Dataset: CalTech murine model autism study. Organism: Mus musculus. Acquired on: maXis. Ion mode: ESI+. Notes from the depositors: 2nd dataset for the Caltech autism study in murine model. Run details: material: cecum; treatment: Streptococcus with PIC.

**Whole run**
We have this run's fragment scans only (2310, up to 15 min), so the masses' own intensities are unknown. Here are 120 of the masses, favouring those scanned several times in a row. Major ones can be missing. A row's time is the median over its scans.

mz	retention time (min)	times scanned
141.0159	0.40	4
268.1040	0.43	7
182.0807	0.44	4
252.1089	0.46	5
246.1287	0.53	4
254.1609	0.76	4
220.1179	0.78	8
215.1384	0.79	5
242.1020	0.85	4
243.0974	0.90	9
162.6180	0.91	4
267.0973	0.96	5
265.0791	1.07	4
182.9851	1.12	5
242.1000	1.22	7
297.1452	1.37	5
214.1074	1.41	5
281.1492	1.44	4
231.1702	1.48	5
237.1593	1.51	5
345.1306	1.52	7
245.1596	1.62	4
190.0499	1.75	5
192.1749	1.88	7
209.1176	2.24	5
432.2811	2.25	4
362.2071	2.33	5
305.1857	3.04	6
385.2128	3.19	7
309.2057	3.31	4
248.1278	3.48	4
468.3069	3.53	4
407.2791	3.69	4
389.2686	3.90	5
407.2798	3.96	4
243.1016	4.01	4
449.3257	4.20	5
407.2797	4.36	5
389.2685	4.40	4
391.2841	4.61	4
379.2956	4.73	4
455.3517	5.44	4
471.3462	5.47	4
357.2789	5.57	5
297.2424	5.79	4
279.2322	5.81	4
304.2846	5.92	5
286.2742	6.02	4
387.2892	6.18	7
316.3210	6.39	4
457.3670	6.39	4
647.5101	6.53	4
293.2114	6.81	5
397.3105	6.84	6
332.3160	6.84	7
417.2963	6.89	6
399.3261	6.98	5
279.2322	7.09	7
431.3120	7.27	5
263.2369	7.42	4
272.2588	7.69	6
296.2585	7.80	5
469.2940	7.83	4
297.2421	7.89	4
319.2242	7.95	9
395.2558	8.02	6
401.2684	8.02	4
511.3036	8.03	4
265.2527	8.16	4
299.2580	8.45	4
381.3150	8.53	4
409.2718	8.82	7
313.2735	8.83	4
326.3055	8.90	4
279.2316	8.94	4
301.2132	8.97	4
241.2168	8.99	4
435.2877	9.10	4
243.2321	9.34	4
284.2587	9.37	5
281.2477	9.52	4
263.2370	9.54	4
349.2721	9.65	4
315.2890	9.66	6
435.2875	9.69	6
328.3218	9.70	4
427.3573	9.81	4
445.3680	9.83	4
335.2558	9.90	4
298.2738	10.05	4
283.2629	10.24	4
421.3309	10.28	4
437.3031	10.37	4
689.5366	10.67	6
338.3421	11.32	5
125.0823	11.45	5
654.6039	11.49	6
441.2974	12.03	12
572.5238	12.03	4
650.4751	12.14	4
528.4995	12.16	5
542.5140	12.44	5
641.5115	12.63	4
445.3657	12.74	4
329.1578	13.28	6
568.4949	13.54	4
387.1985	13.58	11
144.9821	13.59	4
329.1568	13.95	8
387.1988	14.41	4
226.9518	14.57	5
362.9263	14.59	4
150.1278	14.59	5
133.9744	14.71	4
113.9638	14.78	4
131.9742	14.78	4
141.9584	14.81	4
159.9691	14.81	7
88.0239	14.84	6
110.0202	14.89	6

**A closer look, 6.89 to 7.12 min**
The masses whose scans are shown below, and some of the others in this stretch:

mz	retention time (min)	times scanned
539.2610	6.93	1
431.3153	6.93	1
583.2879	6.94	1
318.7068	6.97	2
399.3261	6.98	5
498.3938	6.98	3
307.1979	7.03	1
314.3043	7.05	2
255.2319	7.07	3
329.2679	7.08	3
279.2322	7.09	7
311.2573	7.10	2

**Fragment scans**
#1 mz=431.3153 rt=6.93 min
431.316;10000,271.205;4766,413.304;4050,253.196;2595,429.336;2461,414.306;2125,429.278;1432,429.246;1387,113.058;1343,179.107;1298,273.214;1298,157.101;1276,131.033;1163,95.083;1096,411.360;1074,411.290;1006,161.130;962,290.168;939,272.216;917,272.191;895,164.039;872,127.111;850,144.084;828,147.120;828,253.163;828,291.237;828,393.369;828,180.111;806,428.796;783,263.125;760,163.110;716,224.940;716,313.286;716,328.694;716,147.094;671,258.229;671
Composition C27H43O4+; not identified further.

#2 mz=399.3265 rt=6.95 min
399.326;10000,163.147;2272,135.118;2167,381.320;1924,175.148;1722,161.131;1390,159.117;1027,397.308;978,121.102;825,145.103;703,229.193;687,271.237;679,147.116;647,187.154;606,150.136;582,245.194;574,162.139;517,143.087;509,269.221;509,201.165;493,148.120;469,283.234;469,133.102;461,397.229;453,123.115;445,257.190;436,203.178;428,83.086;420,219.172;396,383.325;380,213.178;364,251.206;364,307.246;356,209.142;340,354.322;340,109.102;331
Composition C27H43O2+; not identified further.

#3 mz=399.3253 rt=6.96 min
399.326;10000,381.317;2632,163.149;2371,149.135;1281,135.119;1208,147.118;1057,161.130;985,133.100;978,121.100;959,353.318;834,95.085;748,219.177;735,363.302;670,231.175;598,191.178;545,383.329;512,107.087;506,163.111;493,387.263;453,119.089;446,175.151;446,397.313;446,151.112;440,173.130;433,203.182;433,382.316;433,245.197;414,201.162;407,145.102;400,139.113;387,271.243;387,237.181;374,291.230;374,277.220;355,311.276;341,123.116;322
Ion C27H43O2+, likely [M+H]+ of C27H42O2; structure open.

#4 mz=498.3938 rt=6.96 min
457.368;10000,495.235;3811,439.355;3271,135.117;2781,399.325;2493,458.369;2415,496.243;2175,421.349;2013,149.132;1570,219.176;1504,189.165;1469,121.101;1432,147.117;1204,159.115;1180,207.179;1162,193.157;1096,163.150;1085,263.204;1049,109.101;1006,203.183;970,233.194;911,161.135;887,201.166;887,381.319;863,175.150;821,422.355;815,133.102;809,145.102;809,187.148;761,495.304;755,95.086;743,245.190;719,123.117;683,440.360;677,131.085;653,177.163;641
Best ion formula, uncertain: C32H52NO3+.
Annotated peaks:
95.086: C7H11+
109.101: C8H13+
121.101: C9H13+
123.117: C9H15+
131.085: C10H11+
133.102: C10H13+
135.117: C10H15+
145.102: C11H13+
147.117: C11H15+
149.132: C11H17+
177.163: C13H21+
187.148: C14H19+
189.165: C14H21+
219.176: C15H23O+
245.190: C17H25O+
381.319: C27H41O+ (loss of C5H11NO2)
399.325: C27H43O2+ (loss of C5H9NO)
421.349: C30H45O+ (loss of C2H7NO2)
439.355: C30H47O2+ (loss of C2H5NO)
457.368: C30H49O3+ (loss of C2H3N)

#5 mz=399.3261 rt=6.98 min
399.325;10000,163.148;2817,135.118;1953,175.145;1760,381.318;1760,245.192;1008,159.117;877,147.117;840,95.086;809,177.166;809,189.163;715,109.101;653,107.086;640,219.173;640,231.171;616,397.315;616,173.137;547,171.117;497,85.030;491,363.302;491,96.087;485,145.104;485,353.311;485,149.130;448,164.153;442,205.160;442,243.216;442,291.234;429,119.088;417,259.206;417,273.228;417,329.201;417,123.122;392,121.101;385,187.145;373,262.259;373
Composition C27H43O2+; not identified further.
Annotated peaks:
95.086: C7H11+
107.086: C8H11+
109.101: C8H13+
121.101: C9H13+
135.118: C10H15+
147.117: C11H15+
159.117: C12H15+
163.148: C12H19+
171.117: C13H15+
189.163: C14H21+
205.160: C14H21O+ (loss of C13H22O)
219.173: C15H23O+ (loss of C12H20O)
245.192: C17H25O+ (loss of C10H18O)
259.206: C18H27O+ (loss of C9H16O)
291.234: C19H31O2+ (loss of C8H12)
363.302: C27H39+ (loss of 2 H2O)
381.318: C27H41O+ (loss of H2O)
399.325: C27H43O2+ (precursor)

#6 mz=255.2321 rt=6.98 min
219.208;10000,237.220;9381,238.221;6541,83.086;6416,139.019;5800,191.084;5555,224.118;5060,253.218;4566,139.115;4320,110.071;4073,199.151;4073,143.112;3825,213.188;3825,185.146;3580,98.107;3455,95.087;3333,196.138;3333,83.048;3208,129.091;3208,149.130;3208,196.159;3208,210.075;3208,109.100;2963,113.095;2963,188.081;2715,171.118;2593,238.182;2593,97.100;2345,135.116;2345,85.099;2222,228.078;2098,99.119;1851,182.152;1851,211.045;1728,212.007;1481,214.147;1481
Composition C16H31O2+; not identified further.

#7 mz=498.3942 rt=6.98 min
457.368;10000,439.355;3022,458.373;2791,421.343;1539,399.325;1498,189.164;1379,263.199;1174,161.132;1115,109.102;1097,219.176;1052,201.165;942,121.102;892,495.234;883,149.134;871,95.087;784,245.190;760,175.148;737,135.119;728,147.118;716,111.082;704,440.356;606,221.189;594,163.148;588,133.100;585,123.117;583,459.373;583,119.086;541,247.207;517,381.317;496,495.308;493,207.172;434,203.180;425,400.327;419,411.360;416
Formula candidates: C32H52NO3+, score 0.66. Assuming C32H52NO3+: peaks explained: 457.368 C30H49O3+, 439.355 C30H47O2+, 411.360 C29H47O+, 399.325 C27H43O2+, 381.317 C27H41O+, 263.199 C17H27O2+, 247.207 C17H27O+, 245.190 C17H25O+, 221.189 C15H25O+, 203.180 C15H23+, 201.165 C15H21+, 189.164 C14H21+, 175.148 C13H19+, 163.148 C12H19+, 161.132 C12H17+, 147.118 C11H15+, 133.100 C10H13+, 123.117 C9H15+, 121.102 C9H13+, 119.086 C9H11+, 111.082 C7H11O+, 109.102 C8H13+. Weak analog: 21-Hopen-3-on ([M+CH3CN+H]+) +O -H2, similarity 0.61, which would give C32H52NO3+.

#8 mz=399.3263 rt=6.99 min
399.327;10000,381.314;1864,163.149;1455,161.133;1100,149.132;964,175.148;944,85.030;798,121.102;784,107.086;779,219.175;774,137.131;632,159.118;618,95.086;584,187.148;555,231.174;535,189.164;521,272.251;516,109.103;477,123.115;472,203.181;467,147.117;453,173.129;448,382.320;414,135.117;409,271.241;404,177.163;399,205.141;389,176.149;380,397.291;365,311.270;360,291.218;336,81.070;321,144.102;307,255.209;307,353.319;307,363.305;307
Composition C27H43O2+; not identified further.
Annotated peaks:
81.070: C6H9+
95.086: C7H11+
107.086: C8H11+
121.102: C9H13+
135.117: C10H15+
137.131: C10H17+
147.117: C11H15+
149.132: C11H17+
159.118: C12H15+
161.133: C12H17+
163.149: C12H19+
175.148: C13H19+
177.163: C13H21+
187.148: C14H19+
189.164: C14H21+
203.181: C15H23+ (loss of C12H20O2)
219.175: C15H23O+ (loss of C12H20O)
231.174: C16H23O+ (loss of C11H20O)
271.241: C20H31+ (loss of C7H12O2)
353.319: C26H41+ (loss of CH2O2)
363.305: C27H39+ (loss of 2 H2O)
381.314: C27H41O+ (loss of H2O)
399.327: C27H43O2+ (precursor)

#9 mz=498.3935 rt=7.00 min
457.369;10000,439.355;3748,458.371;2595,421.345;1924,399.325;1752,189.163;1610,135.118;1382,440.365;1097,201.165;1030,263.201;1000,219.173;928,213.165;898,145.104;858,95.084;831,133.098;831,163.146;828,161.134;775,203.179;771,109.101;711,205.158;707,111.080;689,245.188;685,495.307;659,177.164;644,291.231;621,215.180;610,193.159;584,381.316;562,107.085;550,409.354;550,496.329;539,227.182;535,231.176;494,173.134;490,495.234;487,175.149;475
Best ion formula, uncertain: C32H52NO3+.
Annotated peaks:
107.085: C8H11+
109.101: C8H13+
111.080: C7H11O+
135.118: C10H15+
161.134: C12H17+
173.134: C13H17+
175.149: C13H19+
177.164: C13H21+
189.163: C14H21+
193.159: C13H21O+
201.165: C15H21+
203.179: C15H23+
205.158: C14H21O+
213.165: C16H21+
215.180: C16H23+
219.173: C15H23O+
231.176: C16H23O+
263.201: C17H27O2+
291.231: C19H31O2+
381.316: C27H41O+ (loss of C5H11NO2)
399.325: C27H43O2+ (loss of C5H9NO)
421.345: C30H45O+ (loss of C2H7NO2)
439.355: C30H47O2+ (loss of C2H5NO)
457.369: C30H49O3+ (loss of C2H3N)

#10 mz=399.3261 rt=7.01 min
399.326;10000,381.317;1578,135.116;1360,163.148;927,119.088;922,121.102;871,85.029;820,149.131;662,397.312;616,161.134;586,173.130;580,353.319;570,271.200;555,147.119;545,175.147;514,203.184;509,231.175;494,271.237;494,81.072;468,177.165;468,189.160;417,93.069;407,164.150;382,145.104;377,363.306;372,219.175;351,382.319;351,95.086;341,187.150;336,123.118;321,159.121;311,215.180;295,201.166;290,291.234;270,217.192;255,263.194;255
Composition C27H43O2+; not identified further.

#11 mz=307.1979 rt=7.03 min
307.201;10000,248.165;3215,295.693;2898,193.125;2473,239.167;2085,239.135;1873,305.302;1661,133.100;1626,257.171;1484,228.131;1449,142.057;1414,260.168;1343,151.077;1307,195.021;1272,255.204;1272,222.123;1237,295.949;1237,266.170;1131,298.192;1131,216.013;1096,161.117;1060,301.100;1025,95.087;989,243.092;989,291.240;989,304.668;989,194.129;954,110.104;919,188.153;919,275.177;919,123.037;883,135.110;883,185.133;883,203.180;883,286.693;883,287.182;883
Losses from the precursor: C5H8 to 239.135. Small ions: 95.087 C7H11+.

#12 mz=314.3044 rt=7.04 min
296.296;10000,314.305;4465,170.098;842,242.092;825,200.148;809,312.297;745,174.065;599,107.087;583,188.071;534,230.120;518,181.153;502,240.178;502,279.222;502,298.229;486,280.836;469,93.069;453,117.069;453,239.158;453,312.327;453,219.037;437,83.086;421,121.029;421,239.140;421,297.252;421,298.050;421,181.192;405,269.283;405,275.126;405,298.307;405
Ion C19H40NO2+, likely [M+H]+ of C19H39NO2; structure open.
Annotated peaks:
83.086: C6H11+
107.087: C8H11+
269.283: C18H37O+ (loss of CH3NO)
296.296: C19H38NO+ (loss of H2O)
314.305: C19H40NO2+ (precursor)

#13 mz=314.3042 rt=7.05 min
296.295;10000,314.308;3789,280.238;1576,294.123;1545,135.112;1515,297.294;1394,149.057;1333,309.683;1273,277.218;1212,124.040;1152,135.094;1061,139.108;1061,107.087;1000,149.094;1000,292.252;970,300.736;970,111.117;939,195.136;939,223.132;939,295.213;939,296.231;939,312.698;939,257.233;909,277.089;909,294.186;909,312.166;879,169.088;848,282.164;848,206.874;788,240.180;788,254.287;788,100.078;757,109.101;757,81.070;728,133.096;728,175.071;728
Best ion formula, uncertain: C19H40NO2+.

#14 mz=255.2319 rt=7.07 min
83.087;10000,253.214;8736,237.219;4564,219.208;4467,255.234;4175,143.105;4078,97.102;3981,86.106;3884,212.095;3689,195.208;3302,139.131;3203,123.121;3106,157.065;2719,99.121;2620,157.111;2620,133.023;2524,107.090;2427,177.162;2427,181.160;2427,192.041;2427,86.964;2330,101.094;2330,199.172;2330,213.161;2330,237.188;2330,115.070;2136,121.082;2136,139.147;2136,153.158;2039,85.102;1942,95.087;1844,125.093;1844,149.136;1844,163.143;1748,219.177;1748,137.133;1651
Composition C16H31O2+; not identified further.

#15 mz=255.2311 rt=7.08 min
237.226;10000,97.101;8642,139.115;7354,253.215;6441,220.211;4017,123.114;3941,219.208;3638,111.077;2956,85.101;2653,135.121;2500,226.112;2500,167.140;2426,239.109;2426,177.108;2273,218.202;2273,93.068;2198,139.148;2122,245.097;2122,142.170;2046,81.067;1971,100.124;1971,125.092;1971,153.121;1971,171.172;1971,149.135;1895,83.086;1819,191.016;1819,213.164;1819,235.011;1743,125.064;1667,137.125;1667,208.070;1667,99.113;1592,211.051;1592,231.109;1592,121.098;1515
Composition C16H31O2+; not identified further. Some main peaks are unassigned, so the spectrum may be mixed.

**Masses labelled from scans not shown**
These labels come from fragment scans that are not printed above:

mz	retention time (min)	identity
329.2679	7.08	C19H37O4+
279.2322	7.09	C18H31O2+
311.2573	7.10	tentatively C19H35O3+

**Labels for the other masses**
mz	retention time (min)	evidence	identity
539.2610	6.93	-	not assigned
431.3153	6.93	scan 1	probably C27H43O4+
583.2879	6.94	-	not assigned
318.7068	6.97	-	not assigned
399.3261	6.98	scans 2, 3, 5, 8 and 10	probably C27H42O2 [M+H]+
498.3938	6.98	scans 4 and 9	tentatively C32H52NO3+
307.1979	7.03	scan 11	not assigned
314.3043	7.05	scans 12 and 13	probably C19H39NO2 [M+H]+
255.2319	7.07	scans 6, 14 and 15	probably C16H31O2+